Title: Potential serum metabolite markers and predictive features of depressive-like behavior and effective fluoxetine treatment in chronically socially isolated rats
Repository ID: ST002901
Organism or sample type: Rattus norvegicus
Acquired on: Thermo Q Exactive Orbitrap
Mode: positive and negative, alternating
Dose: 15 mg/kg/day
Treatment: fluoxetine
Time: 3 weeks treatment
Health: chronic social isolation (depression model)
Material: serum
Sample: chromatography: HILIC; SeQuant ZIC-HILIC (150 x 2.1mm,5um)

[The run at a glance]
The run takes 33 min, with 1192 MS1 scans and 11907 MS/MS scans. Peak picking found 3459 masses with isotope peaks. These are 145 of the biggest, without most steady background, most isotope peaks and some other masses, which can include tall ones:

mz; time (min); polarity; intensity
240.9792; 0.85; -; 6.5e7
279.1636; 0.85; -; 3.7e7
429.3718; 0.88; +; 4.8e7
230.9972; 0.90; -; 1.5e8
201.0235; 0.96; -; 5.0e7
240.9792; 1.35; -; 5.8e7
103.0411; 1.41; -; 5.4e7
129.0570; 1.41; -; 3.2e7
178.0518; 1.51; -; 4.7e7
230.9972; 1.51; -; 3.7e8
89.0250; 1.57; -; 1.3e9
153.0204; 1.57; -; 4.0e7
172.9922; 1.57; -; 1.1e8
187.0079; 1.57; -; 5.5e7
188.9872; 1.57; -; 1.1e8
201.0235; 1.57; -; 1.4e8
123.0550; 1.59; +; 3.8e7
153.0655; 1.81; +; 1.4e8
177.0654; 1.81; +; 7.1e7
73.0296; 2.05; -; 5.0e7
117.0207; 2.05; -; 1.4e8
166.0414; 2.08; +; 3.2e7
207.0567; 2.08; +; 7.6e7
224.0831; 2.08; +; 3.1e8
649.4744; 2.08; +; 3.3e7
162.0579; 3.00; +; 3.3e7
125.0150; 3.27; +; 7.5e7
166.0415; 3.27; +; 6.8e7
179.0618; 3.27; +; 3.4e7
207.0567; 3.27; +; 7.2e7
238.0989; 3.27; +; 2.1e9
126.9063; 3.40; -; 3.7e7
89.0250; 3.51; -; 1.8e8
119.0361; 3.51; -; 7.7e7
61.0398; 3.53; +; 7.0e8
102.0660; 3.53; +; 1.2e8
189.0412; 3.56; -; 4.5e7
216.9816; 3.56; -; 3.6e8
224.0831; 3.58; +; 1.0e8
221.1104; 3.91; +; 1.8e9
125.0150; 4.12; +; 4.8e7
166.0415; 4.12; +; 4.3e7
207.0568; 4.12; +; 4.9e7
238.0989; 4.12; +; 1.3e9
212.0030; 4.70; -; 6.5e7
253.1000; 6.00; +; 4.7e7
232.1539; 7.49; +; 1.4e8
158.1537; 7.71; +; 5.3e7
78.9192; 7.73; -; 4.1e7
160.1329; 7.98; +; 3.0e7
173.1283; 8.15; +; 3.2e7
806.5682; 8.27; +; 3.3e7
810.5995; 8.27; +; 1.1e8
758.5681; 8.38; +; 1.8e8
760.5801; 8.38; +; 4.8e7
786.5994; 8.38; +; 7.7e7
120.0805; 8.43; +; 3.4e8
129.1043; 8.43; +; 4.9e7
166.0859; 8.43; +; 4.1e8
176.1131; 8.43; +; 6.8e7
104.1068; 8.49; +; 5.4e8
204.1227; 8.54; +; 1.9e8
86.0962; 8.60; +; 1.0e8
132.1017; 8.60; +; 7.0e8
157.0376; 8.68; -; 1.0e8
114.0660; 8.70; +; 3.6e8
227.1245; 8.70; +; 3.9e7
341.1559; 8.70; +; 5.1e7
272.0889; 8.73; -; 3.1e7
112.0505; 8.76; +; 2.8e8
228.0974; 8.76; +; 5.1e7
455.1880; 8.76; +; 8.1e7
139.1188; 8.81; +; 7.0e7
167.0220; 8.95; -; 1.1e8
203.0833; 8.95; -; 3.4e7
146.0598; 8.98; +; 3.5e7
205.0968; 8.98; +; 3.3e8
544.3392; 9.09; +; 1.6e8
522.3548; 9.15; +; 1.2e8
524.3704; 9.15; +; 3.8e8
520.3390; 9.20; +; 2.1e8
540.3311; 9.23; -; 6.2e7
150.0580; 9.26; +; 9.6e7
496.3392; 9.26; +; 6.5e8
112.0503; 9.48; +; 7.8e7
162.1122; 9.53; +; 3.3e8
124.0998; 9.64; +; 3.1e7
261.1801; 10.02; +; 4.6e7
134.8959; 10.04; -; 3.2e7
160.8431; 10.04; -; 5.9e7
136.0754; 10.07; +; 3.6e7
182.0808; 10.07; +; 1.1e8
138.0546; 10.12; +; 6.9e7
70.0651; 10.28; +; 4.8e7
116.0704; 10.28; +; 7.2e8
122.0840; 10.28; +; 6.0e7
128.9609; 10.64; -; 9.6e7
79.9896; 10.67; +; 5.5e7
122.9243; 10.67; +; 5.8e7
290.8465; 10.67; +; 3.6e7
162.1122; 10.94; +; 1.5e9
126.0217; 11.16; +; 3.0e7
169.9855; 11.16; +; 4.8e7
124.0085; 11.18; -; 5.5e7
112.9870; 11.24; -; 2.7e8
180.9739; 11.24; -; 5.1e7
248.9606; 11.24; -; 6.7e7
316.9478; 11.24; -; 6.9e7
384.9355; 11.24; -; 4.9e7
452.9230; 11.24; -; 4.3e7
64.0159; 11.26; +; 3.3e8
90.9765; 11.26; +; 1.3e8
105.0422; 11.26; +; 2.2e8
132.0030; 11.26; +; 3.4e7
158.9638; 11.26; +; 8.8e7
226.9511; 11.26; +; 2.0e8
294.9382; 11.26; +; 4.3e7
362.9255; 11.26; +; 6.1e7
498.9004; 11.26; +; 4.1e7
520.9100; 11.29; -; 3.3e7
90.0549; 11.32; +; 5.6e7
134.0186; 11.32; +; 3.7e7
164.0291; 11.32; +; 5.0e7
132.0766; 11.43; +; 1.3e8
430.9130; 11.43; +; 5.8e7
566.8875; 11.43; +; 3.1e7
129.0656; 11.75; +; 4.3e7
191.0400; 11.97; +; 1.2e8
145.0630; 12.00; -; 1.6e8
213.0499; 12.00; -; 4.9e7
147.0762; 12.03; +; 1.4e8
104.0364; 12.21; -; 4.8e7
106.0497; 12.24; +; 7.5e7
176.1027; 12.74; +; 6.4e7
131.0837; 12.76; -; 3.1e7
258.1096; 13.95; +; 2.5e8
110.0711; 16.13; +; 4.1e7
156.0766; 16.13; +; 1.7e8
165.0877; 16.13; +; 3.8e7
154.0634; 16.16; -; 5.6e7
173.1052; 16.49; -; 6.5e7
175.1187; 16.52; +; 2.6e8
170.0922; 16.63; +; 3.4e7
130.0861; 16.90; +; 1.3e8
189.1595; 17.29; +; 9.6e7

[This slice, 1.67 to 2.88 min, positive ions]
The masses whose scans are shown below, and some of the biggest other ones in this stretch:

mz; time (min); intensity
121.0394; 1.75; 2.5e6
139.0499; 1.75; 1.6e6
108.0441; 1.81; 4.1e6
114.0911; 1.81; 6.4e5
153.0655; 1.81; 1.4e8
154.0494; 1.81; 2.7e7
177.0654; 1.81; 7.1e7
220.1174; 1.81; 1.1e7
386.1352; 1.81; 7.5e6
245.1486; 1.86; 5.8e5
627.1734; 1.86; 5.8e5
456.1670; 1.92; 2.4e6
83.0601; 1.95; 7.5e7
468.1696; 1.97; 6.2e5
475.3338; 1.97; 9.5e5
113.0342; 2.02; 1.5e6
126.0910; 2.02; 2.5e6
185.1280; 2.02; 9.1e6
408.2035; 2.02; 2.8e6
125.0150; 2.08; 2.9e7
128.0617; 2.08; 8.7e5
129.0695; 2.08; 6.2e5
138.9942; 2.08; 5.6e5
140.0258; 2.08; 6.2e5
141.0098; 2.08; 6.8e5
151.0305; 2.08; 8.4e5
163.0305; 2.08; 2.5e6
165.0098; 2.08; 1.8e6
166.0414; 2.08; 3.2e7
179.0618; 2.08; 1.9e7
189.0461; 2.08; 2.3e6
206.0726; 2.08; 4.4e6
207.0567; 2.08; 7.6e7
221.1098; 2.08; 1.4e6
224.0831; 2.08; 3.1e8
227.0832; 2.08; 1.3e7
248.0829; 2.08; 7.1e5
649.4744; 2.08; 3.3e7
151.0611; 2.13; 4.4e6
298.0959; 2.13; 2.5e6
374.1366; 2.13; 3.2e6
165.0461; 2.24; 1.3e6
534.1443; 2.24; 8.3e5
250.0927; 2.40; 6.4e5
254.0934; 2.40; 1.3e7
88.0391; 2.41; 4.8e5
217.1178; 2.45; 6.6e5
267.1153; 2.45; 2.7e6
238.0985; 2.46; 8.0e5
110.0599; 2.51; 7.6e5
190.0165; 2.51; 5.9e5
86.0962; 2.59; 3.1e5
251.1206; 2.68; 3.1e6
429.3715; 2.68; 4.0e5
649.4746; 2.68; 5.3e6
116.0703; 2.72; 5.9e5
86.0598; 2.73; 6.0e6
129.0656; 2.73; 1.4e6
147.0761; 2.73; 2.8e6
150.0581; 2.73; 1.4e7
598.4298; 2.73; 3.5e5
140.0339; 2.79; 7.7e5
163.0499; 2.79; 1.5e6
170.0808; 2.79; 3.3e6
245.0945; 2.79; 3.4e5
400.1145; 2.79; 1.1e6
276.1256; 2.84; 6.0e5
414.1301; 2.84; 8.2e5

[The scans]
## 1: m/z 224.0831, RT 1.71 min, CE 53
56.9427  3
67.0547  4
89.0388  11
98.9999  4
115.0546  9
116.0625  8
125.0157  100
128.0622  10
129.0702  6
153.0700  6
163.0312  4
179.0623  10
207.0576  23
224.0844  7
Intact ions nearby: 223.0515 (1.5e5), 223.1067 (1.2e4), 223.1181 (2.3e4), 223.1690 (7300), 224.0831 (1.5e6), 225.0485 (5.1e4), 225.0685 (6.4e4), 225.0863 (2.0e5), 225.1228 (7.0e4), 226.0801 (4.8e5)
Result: C12H14ClNO, [M+H]+: Norketamine or an isomer (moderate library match). NC1(c2ccccc2Cl)CCCCC1=O. (Benzenoids / Benzene and substituted derivatives).
Annotated peaks: 67.0547 = C5H7+; 115.0546 = C9H7+; 125.0157 = C7H6Cl+ (C5H9NO lost); 128.0622 = C10H8+•; 129.0702 = C10H9+ (C2H6ClNO lost); 163.0312 = C10H8Cl+ (C2H7NO lost); 179.0623 = C11H12Cl+ (CH3NO lost); 207.0576 = C12H12ClO+ (NH3 lost); 224.0844 = C12H15ClNO+ (precursor)

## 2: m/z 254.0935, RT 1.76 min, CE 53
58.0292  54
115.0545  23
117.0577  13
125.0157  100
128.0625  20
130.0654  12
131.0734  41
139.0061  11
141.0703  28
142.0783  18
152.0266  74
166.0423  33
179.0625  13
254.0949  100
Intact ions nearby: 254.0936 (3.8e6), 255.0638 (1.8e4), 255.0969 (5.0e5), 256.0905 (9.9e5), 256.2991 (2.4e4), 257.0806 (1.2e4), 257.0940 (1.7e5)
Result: Ion C13H17ClNO2+, likely [M+H]+ of C13H16ClNO2; structure open.
Annotated peaks: 58.0292 = C2H4NO+; 115.0545 = C9H7+; 117.0577 = C8H7N+•; 125.0157 = C7H6Cl+; 128.0625 = C10H8+•; 130.0654 = C9H8N+; 131.0734 = C9H9N+•; 141.0703 = C11H9+; 142.0783 = C11H10+•; 152.0266 = C8H7ClN+; 166.0423 = C9H9ClN+ (C4H8O2 lost); 179.0625 = C11H12Cl+ (C2H5NO2 lost); 254.0949 = C13H17ClNO2+ (precursor)
Structure candidates for C13H16ClNO2 [M+H]+, most likely first: Cyclohexanone, 2-(2-chlorophenyl)-6-hydroxy-2-(methylamino), CNC1(c2ccccc2Cl)CCCC(O)C1=O: 12%; other: 88%

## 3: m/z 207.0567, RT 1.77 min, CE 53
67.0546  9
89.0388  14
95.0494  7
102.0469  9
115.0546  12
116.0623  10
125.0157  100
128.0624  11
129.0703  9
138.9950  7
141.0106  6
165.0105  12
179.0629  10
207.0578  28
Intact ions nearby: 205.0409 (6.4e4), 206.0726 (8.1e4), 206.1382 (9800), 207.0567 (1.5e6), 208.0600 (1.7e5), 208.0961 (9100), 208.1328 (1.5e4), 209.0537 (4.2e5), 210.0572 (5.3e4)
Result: Elutes with scan 1, and together they fit one molecule, C12H14ClNO, as [M+H]+ there and [M+H-NH3]+ here. That would make the ion C12H12ClO+.
Annotated peaks: 67.0546 = C5H7+; 89.0388 = C7H5+; 95.0494 = C6H7O+; 115.0546 = C9H7+ (C3H5ClO lost); 125.0157 = C7H6Cl+ (C5H6O lost); 128.0624 = C10H8+•; 129.0703 = C10H9+ (C2H3ClO lost); 138.9950 = C7H4ClO+ (C5H8 lost); 141.0106 = C7H6ClO+ (C5H6 lost); 165.0105 = C9H6ClO+ (C3H6 lost); 179.0629 = C11H12Cl+ (CO lost); 207.0578 = C12H12ClO+ (precursor)
Structure candidates for C12H13ClO2 [M+H-H2O]+, most likely first: 2-(2-chlorophenyl)-2-hydroxycyclohexan-1-one, O=C1CCCCC1(O)c1ccccc1Cl: 15%; other: 85%

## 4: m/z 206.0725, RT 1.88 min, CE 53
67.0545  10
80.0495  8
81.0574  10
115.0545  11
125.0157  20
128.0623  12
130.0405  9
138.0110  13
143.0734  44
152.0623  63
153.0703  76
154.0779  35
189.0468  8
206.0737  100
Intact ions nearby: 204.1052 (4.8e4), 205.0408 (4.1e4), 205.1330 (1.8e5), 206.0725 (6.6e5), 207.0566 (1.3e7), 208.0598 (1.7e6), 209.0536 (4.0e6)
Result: Elutes with scan 1, and together they fit one molecule, C12H14ClNO, as [M+H]+ there and [M+H-H2O]+ here. So this ion is probably C12H13ClN+.
Annotated peaks: 67.0545 = C5H7+; 80.0495 = C5H6N+; 115.0545 = C9H7+ (C3H6ClN lost); 125.0157 = C7H6Cl+ (C5H7N lost); 128.0623 = C10H8+•; 138.0110 = C7H5ClN+ (C5H8 lost); 143.0734 = C10H9N+•; 154.0779 = C12H10+•; 189.0468 = C12H10Cl+ (NH3 lost); 206.0737 = C12H13ClN+ (precursor)

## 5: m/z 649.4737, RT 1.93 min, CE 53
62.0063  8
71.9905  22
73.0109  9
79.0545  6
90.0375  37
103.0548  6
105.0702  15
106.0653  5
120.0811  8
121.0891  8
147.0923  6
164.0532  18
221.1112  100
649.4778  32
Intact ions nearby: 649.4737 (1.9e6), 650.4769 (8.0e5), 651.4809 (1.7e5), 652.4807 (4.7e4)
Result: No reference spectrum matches. No formula scored well.

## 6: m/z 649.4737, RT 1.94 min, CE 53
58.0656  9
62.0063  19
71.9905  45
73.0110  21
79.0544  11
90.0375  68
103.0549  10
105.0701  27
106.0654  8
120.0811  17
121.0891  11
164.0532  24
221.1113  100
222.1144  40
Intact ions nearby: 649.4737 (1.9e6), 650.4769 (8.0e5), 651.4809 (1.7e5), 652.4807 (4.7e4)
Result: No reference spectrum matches. No formula scored well.

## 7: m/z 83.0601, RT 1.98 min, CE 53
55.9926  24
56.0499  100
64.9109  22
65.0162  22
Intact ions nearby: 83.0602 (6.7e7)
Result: Ion C4H7N2+, likely [M+H]+ of C4H6N2; structure open.
Annotated peaks: 56.0499 = C3H6N+ (HCN lost)
Structure candidates for C4H6N2 [M+H]+, most likely first: Fomepizole, Cc1cn[nH]c1: 37%; 1-Methylimidazole, Cn1ccnc1: 11%; 4-methylimidazole, Cc1cnc[nH]1: 5%; other: 47%

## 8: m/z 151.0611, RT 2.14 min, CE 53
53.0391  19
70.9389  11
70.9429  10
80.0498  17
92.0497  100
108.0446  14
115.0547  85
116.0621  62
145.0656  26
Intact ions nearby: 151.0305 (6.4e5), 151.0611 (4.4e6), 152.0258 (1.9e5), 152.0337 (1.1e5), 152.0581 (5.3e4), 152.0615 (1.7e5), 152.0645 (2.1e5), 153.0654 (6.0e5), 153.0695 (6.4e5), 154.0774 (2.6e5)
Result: The ion is C6H7N4O+. A better scan would help confirm this. Much of the strong signal is not assigned to this ion.

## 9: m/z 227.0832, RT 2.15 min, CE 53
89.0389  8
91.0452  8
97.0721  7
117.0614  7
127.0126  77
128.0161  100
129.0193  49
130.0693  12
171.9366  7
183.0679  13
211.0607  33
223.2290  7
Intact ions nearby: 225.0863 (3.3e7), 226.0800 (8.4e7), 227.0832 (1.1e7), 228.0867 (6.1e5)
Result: Probably not a sample metabolite as such: iron adduct ion, FeC9H19N2O+. A better scan would help confirm this.

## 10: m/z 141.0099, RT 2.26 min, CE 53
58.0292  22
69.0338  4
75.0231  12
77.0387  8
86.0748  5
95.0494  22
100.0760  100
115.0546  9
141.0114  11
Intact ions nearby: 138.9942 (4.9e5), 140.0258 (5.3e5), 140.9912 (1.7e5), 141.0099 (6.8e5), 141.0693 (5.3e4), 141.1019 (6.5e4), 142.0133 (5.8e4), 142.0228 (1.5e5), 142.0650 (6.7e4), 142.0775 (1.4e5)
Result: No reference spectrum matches. No formula scored well.

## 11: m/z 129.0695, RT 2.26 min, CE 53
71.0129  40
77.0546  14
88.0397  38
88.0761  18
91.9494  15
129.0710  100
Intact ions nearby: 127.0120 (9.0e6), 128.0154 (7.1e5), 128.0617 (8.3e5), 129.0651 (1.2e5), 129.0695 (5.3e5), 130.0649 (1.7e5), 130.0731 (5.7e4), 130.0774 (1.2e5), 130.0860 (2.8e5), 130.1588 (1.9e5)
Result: Best ion formula, uncertain: C10H9+. A better scan would help confirm this.

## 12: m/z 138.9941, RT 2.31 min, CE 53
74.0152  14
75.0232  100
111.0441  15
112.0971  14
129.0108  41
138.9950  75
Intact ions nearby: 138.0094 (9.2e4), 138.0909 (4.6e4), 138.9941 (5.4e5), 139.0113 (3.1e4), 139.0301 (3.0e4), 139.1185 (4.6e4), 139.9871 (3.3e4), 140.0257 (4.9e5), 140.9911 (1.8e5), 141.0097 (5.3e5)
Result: Ion C7H4ClO+, likely [M+H-H2O]+ of C7H5ClO2; structure open. A better scan would help confirm this.
Structure candidates for C7H5ClO2 [M+H-H2O]+, most likely first: 2-Chlorobenzoic acid, O=C(O)c1ccccc1Cl: 35%; 4-Chlorobenzoic acid, O=C(O)c1ccc(Cl)cc1: 11%; other: 54%

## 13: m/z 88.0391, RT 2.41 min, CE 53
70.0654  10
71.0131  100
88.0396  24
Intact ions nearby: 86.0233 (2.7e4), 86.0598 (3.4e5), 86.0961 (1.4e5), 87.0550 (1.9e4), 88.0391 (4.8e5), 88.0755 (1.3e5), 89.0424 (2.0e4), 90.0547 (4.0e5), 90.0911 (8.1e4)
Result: The ion is C3H6NO2+.
Annotated peaks: 71.0131 = C3H3O2+ (NH3 lost); 88.0396 = C3H6NO2+ (precursor)

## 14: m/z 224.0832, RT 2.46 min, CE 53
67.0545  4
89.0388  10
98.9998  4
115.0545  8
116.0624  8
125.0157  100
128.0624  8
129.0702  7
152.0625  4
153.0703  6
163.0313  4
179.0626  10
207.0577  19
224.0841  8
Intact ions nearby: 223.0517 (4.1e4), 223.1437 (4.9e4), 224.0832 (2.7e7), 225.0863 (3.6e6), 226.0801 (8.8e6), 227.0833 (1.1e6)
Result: C12H14ClNO, [M+H]+: Norketamine or an isomer (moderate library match). C1(=O)CCCCC1(N)c1ccccc1Cl. Class: Benzene and substituted derivatives.
Annotated peaks: 67.0545 = C5H7+; 115.0545 = C9H7+; 125.0157 = C7H6Cl+ (C5H9NO lost); 129.0702 = C10H9+ (C2H6ClNO lost); 163.0313 = C10H8Cl+ (C2H7NO lost); 179.0626 = C11H12Cl+ (CH3NO lost); 207.0577 = C12H12ClO+ (NH3 lost); 224.0841 = C12H15ClNO+ (precursor)

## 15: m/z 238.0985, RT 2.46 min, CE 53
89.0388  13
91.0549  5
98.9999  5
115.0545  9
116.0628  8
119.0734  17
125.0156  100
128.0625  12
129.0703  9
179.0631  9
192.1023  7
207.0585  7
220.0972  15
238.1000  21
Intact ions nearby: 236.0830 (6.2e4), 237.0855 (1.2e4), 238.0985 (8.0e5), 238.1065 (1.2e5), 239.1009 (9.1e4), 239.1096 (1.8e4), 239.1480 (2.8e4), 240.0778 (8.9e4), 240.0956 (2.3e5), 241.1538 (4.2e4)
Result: [M+H]+ of C13H16ClNO, probably Ketamine, CNC1(c2ccccc2Cl)CCCCC1=O. Likely class: Benzene and substituted derivatives.
Annotated peaks: 89.0388 = C7H5+; 91.0549 = C7H7+; 98.9999 = C5H4Cl+; 115.0545 = C9H7+; 119.0734 = C8H9N+•; 125.0156 = C7H6Cl+ chlorobenzyl; 128.0625 = C10H8+•; 129.0703 = C10H9+; 179.0631 = C11H12Cl+ (C2H5NO lost); 207.0585 = C12H12ClO+ (CH5N lost); 238.1000 = C13H17ClNO+ (precursor)
Structure candidates for C13H16ClNO [M+H]+, most likely first: Ketamine, CNC1(c2ccccc2Cl)CCCCC1=O: 72%; other: 28%

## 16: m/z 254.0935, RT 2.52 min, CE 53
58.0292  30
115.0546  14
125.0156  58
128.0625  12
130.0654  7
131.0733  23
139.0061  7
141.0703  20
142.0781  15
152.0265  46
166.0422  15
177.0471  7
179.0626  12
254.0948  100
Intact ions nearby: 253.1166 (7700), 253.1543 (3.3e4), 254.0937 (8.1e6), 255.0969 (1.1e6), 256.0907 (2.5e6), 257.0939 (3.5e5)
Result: Ion C13H17ClNO2+, likely [M+H]+ of C13H16ClNO2; structure open.
Annotated peaks: 58.0292 = C2H4NO+; 115.0546 = C9H7+; 125.0156 = C7H6Cl+; 128.0625 = C10H8+•; 130.0654 = C9H8N+; 131.0733 = C9H9N+•; 141.0703 = C11H9+; 142.0781 = C11H10+•; 152.0265 = C8H7ClN+; 166.0422 = C9H9ClN+ (C4H8O2 lost); 177.0471 = C11H10Cl+ (C2H7NO2 lost); 179.0626 = C11H12Cl+ (C2H5NO2 lost); 254.0948 = C13H17ClNO2+ (precursor)
Structure candidates for C13H16ClNO2 [M+H]+, most likely first: Cyclohexanone, 2-(2-chlorophenyl)-6-hydroxy-2-(methylamino), CNC1(c2ccccc2Cl)CCCC(O)C1=O: 10%; other: 90%

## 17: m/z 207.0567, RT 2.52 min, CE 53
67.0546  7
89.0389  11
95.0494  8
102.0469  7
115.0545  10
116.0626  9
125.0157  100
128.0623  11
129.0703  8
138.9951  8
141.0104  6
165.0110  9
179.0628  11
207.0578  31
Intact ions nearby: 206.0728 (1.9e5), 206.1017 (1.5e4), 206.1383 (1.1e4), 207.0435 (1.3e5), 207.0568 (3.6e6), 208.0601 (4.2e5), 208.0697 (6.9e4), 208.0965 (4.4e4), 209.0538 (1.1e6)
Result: This mass peaks at the same time as that of scan 1, and together they fit one molecule, C12H14ClNO, as [M+H]+ there and [M+H-NH3]+ here. That would make the ion C12H12ClO+.
Annotated peaks: 67.0546 = C5H7+; 89.0389 = C7H5+; 95.0494 = C6H7O+; 115.0545 = C9H7+ (C3H5ClO lost); 125.0157 = C7H6Cl+ (C5H6O lost); 128.0623 = C10H8+•; 129.0703 = C10H9+ (C2H3ClO lost); 138.9951 = C7H4ClO+ (C5H8 lost); 141.0104 = C7H6ClO+ (C5H6 lost); 165.0110 = C9H6ClO+ (C3H6 lost); 179.0628 = C11H12Cl+ (CO lost); 207.0578 = C12H12ClO+ (precursor)
Structure candidates for C12H13ClO2 [M+H-H2O]+, most likely first: 2-(2-chlorophenyl)-2-hydroxycyclohexan-1-one, O=C1CCCCC1(O)c1ccccc1Cl: 15%; other: 85%

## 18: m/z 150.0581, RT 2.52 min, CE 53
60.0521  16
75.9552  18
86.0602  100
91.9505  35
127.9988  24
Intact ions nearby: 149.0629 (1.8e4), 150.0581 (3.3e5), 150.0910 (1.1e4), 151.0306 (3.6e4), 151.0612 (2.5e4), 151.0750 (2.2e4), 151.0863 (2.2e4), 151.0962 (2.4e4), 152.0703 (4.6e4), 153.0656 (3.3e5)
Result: Ion C5H12NO2S+, likely [M+H]+ of C5H11NO2S; structure open.
Annotated peaks: 86.0602 = C4H8NO+ (CH4OS lost)

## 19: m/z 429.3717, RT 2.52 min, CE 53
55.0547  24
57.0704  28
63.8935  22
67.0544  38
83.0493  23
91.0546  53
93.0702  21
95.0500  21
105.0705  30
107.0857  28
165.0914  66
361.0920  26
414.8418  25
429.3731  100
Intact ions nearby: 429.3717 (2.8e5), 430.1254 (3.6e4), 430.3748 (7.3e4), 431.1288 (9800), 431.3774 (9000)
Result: Best ion formula, uncertain: C29H49O2+.
Annotated peaks: 55.0547 = C4H7+; 57.0704 = C4H9+; 67.0544 = C5H7+; 83.0493 = C5H7O+; 91.0546 = C7H7+; 93.0702 = C7H9+; 95.0500 = C6H7O+; 105.0705 = C8H9+; 107.0857 = C8H11+; 165.0914 = C10H13O2+; 429.3731 = C29H49O2+ (precursor)

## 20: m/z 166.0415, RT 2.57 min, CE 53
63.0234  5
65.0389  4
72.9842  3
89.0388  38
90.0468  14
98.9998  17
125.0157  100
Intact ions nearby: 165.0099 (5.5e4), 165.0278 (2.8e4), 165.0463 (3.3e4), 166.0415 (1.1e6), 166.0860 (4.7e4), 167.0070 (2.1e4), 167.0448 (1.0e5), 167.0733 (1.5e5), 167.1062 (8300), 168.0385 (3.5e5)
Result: The ion is C9H9ClN+. Likely class: Benzene and substituted derivatives.
Annotated peaks: 63.0234 = C5H3+; 65.0389 = C5H5+; 89.0388 = C7H5+ (C2H4ClN lost); 90.0468 = C7H6+•; 98.9998 = C5H4Cl+ (C4H5N lost); 125.0157 = C7H6Cl+ (C2H3N lost)

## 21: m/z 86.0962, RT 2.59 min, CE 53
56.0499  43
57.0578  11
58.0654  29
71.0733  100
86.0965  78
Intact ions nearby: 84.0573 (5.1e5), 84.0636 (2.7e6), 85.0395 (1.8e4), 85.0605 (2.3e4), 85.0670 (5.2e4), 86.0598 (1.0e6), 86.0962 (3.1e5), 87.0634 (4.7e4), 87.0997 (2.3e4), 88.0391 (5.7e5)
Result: The ion is C5H12N+. Likely class: Organonitrogen compounds.
Annotated peaks: 56.0499 = C3H6N+ (C2H6 lost); 58.0654 = C3H8N+ (C2H4 lost); 86.0965 = C5H12N+ (precursor)

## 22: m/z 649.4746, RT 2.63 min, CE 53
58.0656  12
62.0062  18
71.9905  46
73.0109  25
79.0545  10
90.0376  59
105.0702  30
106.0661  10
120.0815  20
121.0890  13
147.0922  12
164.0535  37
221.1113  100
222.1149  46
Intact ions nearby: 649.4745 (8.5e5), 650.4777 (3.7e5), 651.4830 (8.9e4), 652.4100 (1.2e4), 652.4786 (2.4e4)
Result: C34H62FN8OS+ fits the precursor's mass; [M+H]+ of C34H61FN8OS. Structure not assigned.
Annotated peaks: 58.0656 = C3H8N+; 62.0062 = CH4NS+; 71.9905 = C2H2NS+; 73.0109 = C3H5S+; 79.0545 = C6H7+; 90.0376 = C3H8NS+; 105.0702 = C8H9+; 147.0922 = C9H11N2+; 164.0535 = C9H10NS+; 221.1113 = C12H17N2S+

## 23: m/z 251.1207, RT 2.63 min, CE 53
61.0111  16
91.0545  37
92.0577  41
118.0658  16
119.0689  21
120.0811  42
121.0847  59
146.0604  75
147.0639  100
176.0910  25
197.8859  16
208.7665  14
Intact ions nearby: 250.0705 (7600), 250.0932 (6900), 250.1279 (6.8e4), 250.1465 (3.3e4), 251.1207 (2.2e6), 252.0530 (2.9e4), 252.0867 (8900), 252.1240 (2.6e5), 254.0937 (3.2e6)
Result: The ion is C13H19N2OS+. A better scan would help confirm this. Much of the strong signal is not assigned to this ion.

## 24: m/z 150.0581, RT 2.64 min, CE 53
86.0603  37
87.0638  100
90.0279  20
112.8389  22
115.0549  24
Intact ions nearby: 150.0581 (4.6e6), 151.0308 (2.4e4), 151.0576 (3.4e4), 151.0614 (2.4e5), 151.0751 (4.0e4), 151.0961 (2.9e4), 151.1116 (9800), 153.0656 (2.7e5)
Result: Ion C5H12NO2S+, likely [M+H]+ of C5H11NO2S; structure open. Much of the strong signal is not assigned to this ion.

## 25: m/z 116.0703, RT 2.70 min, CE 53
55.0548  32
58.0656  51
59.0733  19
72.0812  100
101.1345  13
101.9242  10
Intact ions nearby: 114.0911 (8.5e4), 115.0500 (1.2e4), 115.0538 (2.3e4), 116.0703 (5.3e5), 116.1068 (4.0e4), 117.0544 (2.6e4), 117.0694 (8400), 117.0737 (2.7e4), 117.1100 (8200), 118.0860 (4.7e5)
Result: The ion is C5H10NO2+.
Annotated peaks: 55.0548 = C4H7+ (CH3NO2 lost); 58.0656 = C3H8N+ (C2H2O2 lost); 72.0812 = C4H10N+ (CO2 lost)

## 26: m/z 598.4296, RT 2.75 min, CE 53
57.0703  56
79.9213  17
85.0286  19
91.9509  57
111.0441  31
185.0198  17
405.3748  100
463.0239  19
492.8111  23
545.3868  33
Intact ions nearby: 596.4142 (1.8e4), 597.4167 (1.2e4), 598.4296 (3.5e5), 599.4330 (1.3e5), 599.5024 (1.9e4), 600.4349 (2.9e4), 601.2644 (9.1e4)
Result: Ion C33H60NO8+, likely [M+NH4]+ of C33H56O8; structure open.
Annotated peaks: 57.0703 = C4H9+; 85.0286 = C4H5O2+; 111.0441 = C6H7O2+; 405.3748 = C27H49O2+; 545.3868 = C33H53O6+ (2 H2O + NH3 lost)
Structure candidates for C33H56O8 [M+NH4]+, most likely first: CCCCCCCCCCCCCCCCCCCCCc1cc(O)cc(OC2OC(C(=O)O)C(O)C(O)C2O)c1 (in silico): 18%; other: 82%

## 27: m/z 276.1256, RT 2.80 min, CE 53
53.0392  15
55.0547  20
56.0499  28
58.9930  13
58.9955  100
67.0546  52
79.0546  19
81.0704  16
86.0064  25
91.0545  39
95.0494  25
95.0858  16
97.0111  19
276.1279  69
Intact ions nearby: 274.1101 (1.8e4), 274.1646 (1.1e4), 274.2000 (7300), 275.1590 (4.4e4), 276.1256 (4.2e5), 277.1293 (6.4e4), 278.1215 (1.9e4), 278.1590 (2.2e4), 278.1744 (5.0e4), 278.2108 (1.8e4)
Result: Ion C12H22NO4S+, likely [M+H]+ of C12H21NO4S; structure open. A better scan would help confirm this.
Annotated peaks: 53.0392 = C4H5+; 55.0547 = C4H7+; 56.0499 = C3H6N+; 58.9955 = C2H3S+; 67.0546 = C5H7+; 79.0546 = C6H7+; 81.0704 = C6H9+; 86.0064 = C3H4NS+; 91.0545 = C7H7+; 95.0494 = C6H7O+; 95.0858 = C7H11+; 97.0111 = C5H5S+; 276.1279 = C12H22NO4S+ (precursor)
Structure candidates for C12H21NO4S [M+H]+, most likely first: 2-(7-carboxyheptyl)-1,3-thiazolidine-4-carboxylic acid, O=C(O)CCCCCCCC1NC(C(=O)O)CS1: 38%; other: 62%

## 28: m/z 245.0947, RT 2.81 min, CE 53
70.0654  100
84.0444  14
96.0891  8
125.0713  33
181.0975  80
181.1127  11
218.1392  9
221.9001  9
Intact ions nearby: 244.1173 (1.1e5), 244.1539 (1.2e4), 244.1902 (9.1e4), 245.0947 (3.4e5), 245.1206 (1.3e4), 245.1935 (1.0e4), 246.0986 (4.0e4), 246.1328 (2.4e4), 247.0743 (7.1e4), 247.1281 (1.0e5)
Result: [M+H]+ of C10H16N2O3S; a weak lead is Cyclo(L-Pro-OMet), C[S+]([O-])CCC1NC(=O)C2CCCN2C1=O or something close to it. Likely class: Carboxylic acids and derivatives.
Annotated peaks: 70.0654 = C4H8N+; 84.0444 = C4H6NO+; 125.0713 = C6H9N2O+; 181.0975 = C9H13N2O2+ (CH4OS lost)

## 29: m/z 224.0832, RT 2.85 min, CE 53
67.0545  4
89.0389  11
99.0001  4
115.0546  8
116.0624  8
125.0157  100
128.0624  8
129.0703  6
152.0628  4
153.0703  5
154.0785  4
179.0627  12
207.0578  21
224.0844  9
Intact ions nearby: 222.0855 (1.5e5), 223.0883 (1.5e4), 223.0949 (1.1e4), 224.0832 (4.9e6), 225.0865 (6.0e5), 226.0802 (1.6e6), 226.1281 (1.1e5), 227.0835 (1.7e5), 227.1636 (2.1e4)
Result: [M+H]+ of C12H14ClNO. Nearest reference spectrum Norketamine, NC1(c2ccccc2Cl)CCCCC1=O; the fit is partial, so an isomer is as likely. Class: Benzenoids > Benzene and substituted derivatives.
Annotated peaks: 67.0545 = C5H7+; 115.0546 = C9H7+; 125.0157 = C7H6Cl+ (C5H9NO lost); 129.0703 = C10H9+ (C2H6ClNO lost); 179.0627 = C11H12Cl+ (CH3NO lost); 207.0578 = C12H12ClO+ (NH3 lost); 224.0844 = C12H15ClNO+ (precursor)

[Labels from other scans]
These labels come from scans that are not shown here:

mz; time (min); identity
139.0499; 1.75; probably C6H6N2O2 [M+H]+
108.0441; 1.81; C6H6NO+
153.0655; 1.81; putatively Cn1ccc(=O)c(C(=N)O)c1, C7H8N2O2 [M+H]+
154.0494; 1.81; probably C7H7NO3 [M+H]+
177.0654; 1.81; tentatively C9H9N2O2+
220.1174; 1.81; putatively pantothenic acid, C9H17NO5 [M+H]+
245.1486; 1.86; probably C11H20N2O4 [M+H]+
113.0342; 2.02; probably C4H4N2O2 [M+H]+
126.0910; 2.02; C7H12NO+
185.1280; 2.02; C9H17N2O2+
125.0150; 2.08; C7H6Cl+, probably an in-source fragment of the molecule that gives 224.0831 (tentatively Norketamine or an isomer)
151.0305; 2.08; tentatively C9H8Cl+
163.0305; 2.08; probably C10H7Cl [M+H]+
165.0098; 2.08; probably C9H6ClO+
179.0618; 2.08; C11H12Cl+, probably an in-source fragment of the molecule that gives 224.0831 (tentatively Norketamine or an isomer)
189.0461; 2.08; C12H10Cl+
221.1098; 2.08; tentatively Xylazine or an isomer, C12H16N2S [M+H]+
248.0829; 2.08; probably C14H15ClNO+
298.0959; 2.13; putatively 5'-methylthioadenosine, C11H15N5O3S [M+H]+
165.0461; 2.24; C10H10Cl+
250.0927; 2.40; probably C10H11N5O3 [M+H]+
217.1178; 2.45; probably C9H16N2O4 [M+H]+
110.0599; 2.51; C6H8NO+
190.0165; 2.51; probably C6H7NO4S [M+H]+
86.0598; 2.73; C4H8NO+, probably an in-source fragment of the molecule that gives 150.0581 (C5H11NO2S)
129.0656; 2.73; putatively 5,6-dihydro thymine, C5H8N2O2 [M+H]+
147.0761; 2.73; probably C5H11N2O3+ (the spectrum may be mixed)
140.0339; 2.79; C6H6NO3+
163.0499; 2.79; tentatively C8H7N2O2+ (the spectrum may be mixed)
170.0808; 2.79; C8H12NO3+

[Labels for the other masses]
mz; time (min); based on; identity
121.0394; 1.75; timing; probably [M+H-H2O]+ of the molecule that gives 139.0499 (C6H6N2O2)
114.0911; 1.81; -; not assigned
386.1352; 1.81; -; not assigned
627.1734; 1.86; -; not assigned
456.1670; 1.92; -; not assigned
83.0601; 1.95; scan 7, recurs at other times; probably C4H6N2 [M+H]+ (perhaps background, or a peak's tail)
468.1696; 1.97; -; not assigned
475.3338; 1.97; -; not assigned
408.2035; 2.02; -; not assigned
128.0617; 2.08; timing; probably an in-source fragment of the molecule that gives 224.0831 (tentatively Norketamine or an isomer)
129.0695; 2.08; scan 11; tentatively C10H9+
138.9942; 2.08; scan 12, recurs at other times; probably C7H5ClO2 [M+H-H2O]+ (perhaps background, or a peak's tail)
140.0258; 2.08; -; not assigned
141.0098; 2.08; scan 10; not assigned
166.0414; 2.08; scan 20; C9H9ClN+
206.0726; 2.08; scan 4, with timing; probably [M+H-H2O]+ of the molecule that gives 224.0831 (tentatively Norketamine or an isomer)
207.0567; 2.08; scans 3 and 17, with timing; probably [M+H-NH3]+ of the molecule that gives 224.0831 (tentatively Norketamine or an isomer)
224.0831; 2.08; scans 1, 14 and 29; tentatively Norketamine or an isomer, C12H14ClNO [M+H]+
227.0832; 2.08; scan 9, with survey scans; probably an isotope peak of 224.0831
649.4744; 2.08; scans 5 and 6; not assigned
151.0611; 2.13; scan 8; probably C6H7N4O+ (the spectrum may be mixed)
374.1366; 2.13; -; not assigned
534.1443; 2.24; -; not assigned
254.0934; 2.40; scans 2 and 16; probably C13H16ClNO2 [M+H]+
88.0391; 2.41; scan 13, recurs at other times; C3H6NO2+ (perhaps background, or a peak's tail)
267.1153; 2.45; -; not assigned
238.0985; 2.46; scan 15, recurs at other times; likely Ketamine, C13H16ClNO [M+H]+ (perhaps background, or a peak's tail)
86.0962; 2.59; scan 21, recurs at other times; C5H12N+ (perhaps background, or a peak's tail)
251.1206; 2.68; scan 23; probably C13H19N2OS+ (the spectrum may be mixed)
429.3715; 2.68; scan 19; tentatively C29H49O2+
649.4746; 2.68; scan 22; probably C34H61FN8OS [M+H]+
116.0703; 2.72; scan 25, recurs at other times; C5H10NO2+ (perhaps background, or a peak's tail)
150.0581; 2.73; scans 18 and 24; probably C5H11NO2S [M+H]+
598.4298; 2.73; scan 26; probably C33H56O8 [M+NH4]+
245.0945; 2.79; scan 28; tentatively Cyclo(L-Pro-OMet) or an isomer, C10H16N2O3S [M+H]+
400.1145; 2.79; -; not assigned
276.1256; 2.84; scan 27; probably C12H21NO4S [M+H]+
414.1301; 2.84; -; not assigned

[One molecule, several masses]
- At 1.75 min, 2 masses probably come from one molecule, C6H6N2O2: 139.0499 [M+H]+ and 121.0394 [M+H-H2O]+.
- At 2.08 min, 6 masses probably come from one molecule, tentatively Norketamine or an isomer (C12H14ClNO): 224.0831 [M+H]+, 206.0726 [M+H-H2O]+, 207.0567 [M+H-NH3]+, 125.0150 fragment, 128.0617 fragment and 179.0618 fragment.
- At 2.73 min, 2 masses probably come from one molecule, C5H11NO2S: 150.0581 [M+H]+ and 86.0598 fragment.